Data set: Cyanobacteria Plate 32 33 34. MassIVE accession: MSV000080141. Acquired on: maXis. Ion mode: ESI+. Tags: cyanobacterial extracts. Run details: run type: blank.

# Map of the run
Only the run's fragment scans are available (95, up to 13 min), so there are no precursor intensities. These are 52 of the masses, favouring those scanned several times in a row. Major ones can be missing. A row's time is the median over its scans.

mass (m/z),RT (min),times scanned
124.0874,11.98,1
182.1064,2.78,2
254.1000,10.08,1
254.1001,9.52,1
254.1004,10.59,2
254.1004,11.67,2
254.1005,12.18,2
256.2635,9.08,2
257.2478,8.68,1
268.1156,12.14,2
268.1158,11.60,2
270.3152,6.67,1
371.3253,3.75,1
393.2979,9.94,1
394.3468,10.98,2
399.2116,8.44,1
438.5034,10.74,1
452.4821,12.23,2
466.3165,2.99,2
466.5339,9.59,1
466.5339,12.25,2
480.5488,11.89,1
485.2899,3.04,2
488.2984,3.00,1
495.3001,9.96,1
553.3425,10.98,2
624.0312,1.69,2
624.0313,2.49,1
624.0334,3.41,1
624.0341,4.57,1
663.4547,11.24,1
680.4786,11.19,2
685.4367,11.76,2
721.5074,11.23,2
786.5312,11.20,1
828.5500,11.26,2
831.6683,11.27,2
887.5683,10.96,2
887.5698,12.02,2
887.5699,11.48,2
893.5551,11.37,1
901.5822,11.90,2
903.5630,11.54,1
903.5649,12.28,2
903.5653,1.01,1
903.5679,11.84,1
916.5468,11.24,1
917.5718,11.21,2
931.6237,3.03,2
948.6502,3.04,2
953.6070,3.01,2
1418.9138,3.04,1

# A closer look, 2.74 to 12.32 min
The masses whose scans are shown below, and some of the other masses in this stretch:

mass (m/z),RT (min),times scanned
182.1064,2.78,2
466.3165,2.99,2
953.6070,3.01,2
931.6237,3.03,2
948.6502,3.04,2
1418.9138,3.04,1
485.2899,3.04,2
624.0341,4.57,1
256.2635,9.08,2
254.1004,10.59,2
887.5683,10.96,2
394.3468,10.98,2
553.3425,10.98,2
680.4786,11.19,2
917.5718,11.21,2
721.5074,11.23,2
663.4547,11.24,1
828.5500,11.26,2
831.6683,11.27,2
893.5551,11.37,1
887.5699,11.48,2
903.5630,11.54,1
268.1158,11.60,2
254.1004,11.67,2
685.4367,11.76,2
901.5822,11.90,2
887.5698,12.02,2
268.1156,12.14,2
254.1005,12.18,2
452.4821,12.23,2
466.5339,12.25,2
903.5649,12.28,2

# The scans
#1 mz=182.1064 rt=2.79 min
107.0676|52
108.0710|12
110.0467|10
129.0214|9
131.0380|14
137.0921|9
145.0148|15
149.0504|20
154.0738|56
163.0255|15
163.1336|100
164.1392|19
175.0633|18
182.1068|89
Precursor loses C2H4 to 154.0738.

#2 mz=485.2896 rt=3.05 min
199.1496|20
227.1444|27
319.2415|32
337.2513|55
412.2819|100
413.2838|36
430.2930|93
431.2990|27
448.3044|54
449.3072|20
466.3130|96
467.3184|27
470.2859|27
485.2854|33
No annotation.

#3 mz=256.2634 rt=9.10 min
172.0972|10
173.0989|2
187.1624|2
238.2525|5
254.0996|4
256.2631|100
Best ion formula, uncertain: C16H34NO+.

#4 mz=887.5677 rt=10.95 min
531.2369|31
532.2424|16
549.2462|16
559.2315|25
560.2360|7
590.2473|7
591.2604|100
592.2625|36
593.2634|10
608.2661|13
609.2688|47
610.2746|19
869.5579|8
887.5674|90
Best ion formula, uncertain: C55H75N4O6+. Estimated probability 0.78. Likely class: Tetrapyrroles and derivatives. This scan alone may not settle the call.
Peaks: 531.2369 C33H31N4O3+ | 532.2424 C30H34N3O6+ | 549.2462 C33H33N4O4+ | 559.2315 C34H31N4O4+ | 591.2604 C35H35N4O5+ | 608.2661 C35H36N4O6+• | 609.2688 C35H37N4O6+ | 869.5579 C55H73N4O5+ loss of H2O | 887.5674 precursor
Structure candidates for C55H74N4O6 [M+H]+, most likely first: Bacteriochlorophyll B, CC=C1c2cc3[nH]c4c(c3C)C(=O)C(C(=O)OC)c4c3nc(cc4[nH]c(cc(n2)C1C)c(C(C)=O)c4C)C(C)C3CCC(=O)OCC=C(C)CCCC(C)CCCC(C)CCCC(C)C 0.17 | C=Cc1c2[nH]c(c1C)C=C1NC(=C3c4[nH]c(c(C)c4C(=O)C3C(=O)OC)C=c3[nH]c(c(C=O)c3CC)=C2)C(CCC(=O)OCC=C(C)CCCC(C)CCCC(C)CCCC(C)C)C1C 0.03 | not listed 0.80

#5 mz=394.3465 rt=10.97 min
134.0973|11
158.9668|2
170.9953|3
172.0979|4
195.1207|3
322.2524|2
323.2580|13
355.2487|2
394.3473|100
The ion is C28H44N+.

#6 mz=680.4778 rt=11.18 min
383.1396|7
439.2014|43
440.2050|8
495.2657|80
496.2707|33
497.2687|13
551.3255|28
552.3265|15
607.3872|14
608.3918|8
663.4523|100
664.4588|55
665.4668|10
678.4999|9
Likely Tris(2,4-di-tert-butylphenyl)phosphate, CC(C)(C)c1ccc(OP(=O)(Oc2ccc(C(C)(C)C)cc2C(C)(C)C)Oc2ccc(C(C)(C)C)cc2C(C)(C)C)c(C(C)(C)C)c1 (C42H63O4P, [M+NH4]+). Estimated probability 0.83. Likely class: Organic phosphoric acids and derivatives.
Peaks: 383.1396 C22H24O4P+ | 439.2014 C26H32O4P+ | 495.2657 C30H40O4P+ | 551.3255 C34H48O4P+ | 552.3265 C33H47NO4P+ | 607.3872 C38H56O4P+ loss of C4H11N | 663.4523 C42H64O4P+ loss of NH3 | 664.4588 C42H65O4P+•
Structure candidates for C42H63O4P [M+NH4]+, most likely first: Tris(2,4-di-tert-butylphenyl)phosphate, CC(C)(C)c1ccc(OP(=O)(Oc2ccc(C(C)(C)C)cc2C(C)(C)C)Oc2ccc(C(C)(C)C)cc2C(C)(C)C)c(C(C)(C)C)c1 0.83 | not listed 0.17

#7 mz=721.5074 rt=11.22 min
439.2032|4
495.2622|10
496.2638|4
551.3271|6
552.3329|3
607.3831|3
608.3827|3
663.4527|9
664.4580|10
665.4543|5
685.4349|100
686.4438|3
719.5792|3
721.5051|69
Best ion formula, uncertain: C44H70N2O4P+. Another ion of the same compound would help confirm this. Much of the strong signal is not assigned to this ion.

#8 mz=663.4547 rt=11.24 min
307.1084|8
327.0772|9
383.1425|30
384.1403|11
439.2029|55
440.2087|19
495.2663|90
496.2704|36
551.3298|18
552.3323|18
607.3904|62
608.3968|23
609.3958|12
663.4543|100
Appears at about the same time as scan 6, and the two masses fit one molecule, C42H63O4P, as [M+NH4]+ there and [M+H]+ here. [M+H]+, C42H63O4P, CC(C)(C)c1ccc(OP(=O)(Oc2ccc(C(C)(C)C)cc2C(C)(C)C)Oc2ccc(C(C)(C)C)cc2C(C)(C)C)c(C(C)(C)C)c1, Tris(2,4-di-tert-butylphenyl)phosphate [level 2]. Compound class: Organic acids and derivatives / Organic phosphoric acids and derivatives.
Peaks: 327.0772 C18H16O4P+ | 383.1425 C22H24O4P+ | 439.2029 C26H32O4P+ | 495.2663 C30H40O4P+ | 551.3298 C34H48O4P+ | 552.3323 C34H49O4P+• | 607.3904 C38H56O4P+ loss of C4H8 | 663.4543 precursor

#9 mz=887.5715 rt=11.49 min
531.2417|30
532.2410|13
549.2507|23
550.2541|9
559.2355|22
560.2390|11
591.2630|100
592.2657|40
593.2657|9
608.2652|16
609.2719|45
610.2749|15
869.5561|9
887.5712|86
Best ion formula, uncertain: C55H75N4O6+. This scan alone may not settle the call. Estimated probability 0.73.
Peaks: 531.2417 C33H31N4O3+ | 532.2410 C30H34N3O6+ | 549.2507 C33H33N4O4+ | 559.2355 C34H31N4O4+ | 591.2630 C35H35N4O5+ | 608.2652 C35H36N4O6+• | 609.2719 C35H37N4O6+ | 869.5561 C55H73N4O5+ loss of H2O | 887.5712 precursor

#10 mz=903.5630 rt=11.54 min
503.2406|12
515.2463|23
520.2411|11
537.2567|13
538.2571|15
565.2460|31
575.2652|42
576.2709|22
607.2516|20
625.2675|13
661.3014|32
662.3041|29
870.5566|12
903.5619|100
Best ion formula, uncertain: C55H75N4O7+. This scan alone may not settle the call. Estimated probability 0.75.
Peaks: 520.2411 C29H34N3O6+ | 537.2567 C30H37N2O7+ | 565.2460 C33H33N4O5+ | 575.2652 C35H35N4O4+ | 607.2516 C35H35N4O6+ | 625.2675 C35H37N4O7+ | 661.3014 C39H41N4O6+ | 903.5619 precursor

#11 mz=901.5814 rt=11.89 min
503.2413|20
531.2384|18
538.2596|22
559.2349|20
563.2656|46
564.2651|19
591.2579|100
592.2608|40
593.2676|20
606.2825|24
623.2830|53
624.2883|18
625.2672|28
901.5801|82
Best ion formula, uncertain: C56H77N4O6+. This scan alone may not settle the call. Estimated probability 0.63.
Peaks: 531.2384 C33H31N4O3+ | 538.2596 C34H36NO5+ | 559.2349 C34H31N4O4+ | 563.2656 C34H35N4O4+ | 564.2651 C35H36N2O5+• | 591.2579 C35H35N4O5+ | 593.2676 C36H37N2O6+ | 606.2825 C38H40NO6+ | 623.2830 C36H39N4O6+ | 901.5801 precursor
Structure candidates for C56H76N4O6 [M+H]+, most likely first: C=CC1=C(C)C2=NC1=CC1=NC(=CC3=C(C)C4=C(O)C(OC)(C(=O)OC)C(=C5NC(=C2)C(C)C5CCC(=O)OCC=C(C)CCCC(C)CCCC(C)CCCC(C)C)C4=N3)C(CC)=C1C 0.10 | not listed 0.90

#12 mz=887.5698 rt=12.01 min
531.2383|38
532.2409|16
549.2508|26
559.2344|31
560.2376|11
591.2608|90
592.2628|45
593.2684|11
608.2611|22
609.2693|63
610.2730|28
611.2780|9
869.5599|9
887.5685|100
Ion C55H75N4O6+, likely [M+H]+ of C55H74N4O6; structure open. Estimated probability 0.72. Likely class: Tetrapyrroles and derivatives. This scan alone may not settle the call.
Peaks: 531.2383 C33H31N4O3+ | 549.2508 C33H33N4O4+ | 559.2344 C34H31N4O4+ | 591.2608 C35H35N4O5+ | 608.2611 C35H36N4O6+• | 609.2693 C35H37N4O6+ | 869.5599 C55H73N4O5+ loss of H2O | 887.5685 precursor
Structure candidates for C55H74N4O6 [M+H]+, most likely first: Bacteriochlorophyll B, CC=C1c2cc3[nH]c4c(c3C)C(=O)C(C(=O)OC)c4c3nc(cc4[nH]c(cc(n2)C1C)c(C(C)=O)c4C)C(C)C3CCC(=O)OCC=C(C)CCCC(C)CCCC(C)CCCC(C)C 0.16 | C=Cc1c(=CO)c2cc3nc(c4c5nc(cc6[nH]c(cc1[nH]2)c(C)c6CC)=C(C)C5=C(O)C4C(=O)OC)C(CCC(=O)OCC=C(C)CCCC(C)CCCC(C)CCCC(C)C)C3C 0.04 | C=CC1=C(C)c2cc3[nH]c(c4c5[nH]c(cc6nc(cc1n2)C(CO)=C6CC)c(C)c5C(O)=C4C(=O)OC)C(CCC(=O)OCC=C(C)CCCC(C)CCCC(C)CCCC(C)C)C3C 0.03 | not listed 0.77

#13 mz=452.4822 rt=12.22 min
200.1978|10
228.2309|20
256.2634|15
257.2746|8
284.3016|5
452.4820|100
Ion C30H62NO+, likely [M+H]+ of C30H61NO; structure open. This scan alone may not settle the call. Estimated probability 0.72.
Peaks: 228.2309 C14H30NO+ | 256.2634 C16H34NO+ | 452.4820 precursor
Structure candidates for C30H61NO [M+H]+, most likely first: N-octadecyldodecanamide, CCCCCCCCCCCCCCCCCCNC(=O)CCCCCCCCCCC 0.38 | N-tetradecylhexadecanamide, CCCCCCCCCCCCCCCC(=O)NCCCCCCCCCCCCCC 0.06 | not listed 0.56

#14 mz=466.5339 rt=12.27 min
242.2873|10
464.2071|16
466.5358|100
Best ion formula, uncertain: C32H68N+. This scan alone may not settle the call.

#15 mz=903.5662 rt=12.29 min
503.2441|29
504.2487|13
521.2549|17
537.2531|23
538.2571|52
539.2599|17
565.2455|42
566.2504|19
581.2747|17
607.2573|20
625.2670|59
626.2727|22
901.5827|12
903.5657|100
Tentatively C=Cc1c(C)c2cc3nc(c4c5nc(cc6[nH]c(cc1[nH]2)c(C)c6CC)C(C)=C5C(=O)OC4(O)C(=O)OC)C(CCC(=O)OCC=C(C)CCCC(C)CCCC(C)CCCC(C)C)C3C or a related isomer (C55H74N4O7, [M+H]+). Estimated probability 0.52.
Peaks: 537.2531 C34H35NO5+• | 565.2455 C33H33N4O5+ | 581.2747 C34H37N4O5+ | 607.2573 C35H35N4O6+ | 625.2670 C35H37N4O7+ | 903.5657 precursor

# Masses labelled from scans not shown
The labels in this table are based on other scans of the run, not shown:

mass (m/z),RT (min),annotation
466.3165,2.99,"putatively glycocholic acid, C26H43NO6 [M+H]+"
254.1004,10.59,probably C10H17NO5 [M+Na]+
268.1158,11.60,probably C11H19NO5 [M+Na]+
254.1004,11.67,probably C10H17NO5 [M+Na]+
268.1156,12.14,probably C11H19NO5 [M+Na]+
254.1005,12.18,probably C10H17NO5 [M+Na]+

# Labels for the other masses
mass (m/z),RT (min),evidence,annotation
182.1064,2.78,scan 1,no label
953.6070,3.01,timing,probably [2M+Na]+ of the molecule that gives 466.3165 (putatively glycocholic acid)
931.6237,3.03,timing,probably [2M+H]+ of the molecule that gives 466.3165 (putatively glycocholic acid)
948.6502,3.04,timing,probably [2M+NH4]+ of the molecule that gives 466.3165 (putatively glycocholic acid)
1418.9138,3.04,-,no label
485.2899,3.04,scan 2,no label
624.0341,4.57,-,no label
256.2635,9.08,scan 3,tentatively C16H34NO+
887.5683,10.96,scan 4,tentatively C55H75N4O6+
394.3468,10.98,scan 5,probably C28H44N+
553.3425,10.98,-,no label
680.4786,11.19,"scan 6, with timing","probably [M+NH4]+ of the molecule that gives 663.4547 (putatively Tris(2,4-di-tert-butylphenyl)phosphate), usually a lab contaminant"
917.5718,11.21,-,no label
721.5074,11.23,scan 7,tentatively C44H70N2O4P+ (the spectrum may be mixed)
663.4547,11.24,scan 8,"putatively Tris(2,4-di-tert-butylphenyl)phosphate, C42H63O4P [M+H]+, usually a lab contaminant"
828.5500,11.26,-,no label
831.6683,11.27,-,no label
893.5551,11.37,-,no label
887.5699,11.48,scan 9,tentatively C55H75N4O6+
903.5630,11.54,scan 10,tentatively C55H75N4O7+
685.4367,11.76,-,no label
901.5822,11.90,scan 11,tentatively C56H77N4O6+
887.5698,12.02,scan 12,probably C55H74N4O6 [M+H]+
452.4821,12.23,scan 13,probably C30H61NO [M+H]+
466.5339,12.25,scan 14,tentatively C32H68N+
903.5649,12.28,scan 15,"tentatively C=Cc1c(C)c2cc3nc(c4c5nc(cc6[nH]c(cc1[nH]2)c(C)c6CC)C(C)=C5C(=O)OC4(O)C(=O)OC)C(CCC(=O)OCC=C(C)CCCC(C)CCCC(C)CCCC(C)C)C3C or an isomer, C55H74N4O7 [M+H]+"

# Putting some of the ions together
- At 2.99 min, 4 masses probably come from one molecule, putatively glycocholic acid (C26H43NO6): 466.3165 [M+H]+, 931.6237 [2M+H]+, 953.6070 [2M+Na]+ and 948.6502 [2M+NH4]+.
- At 11.24 min, 2 masses probably come from one molecule, putatively Tris(2,4-di-tert-butylphenyl)phosphate (C42H63O4P), usually a lab contaminant: 663.4547 [M+H]+ and 680.4786 [M+NH4]+.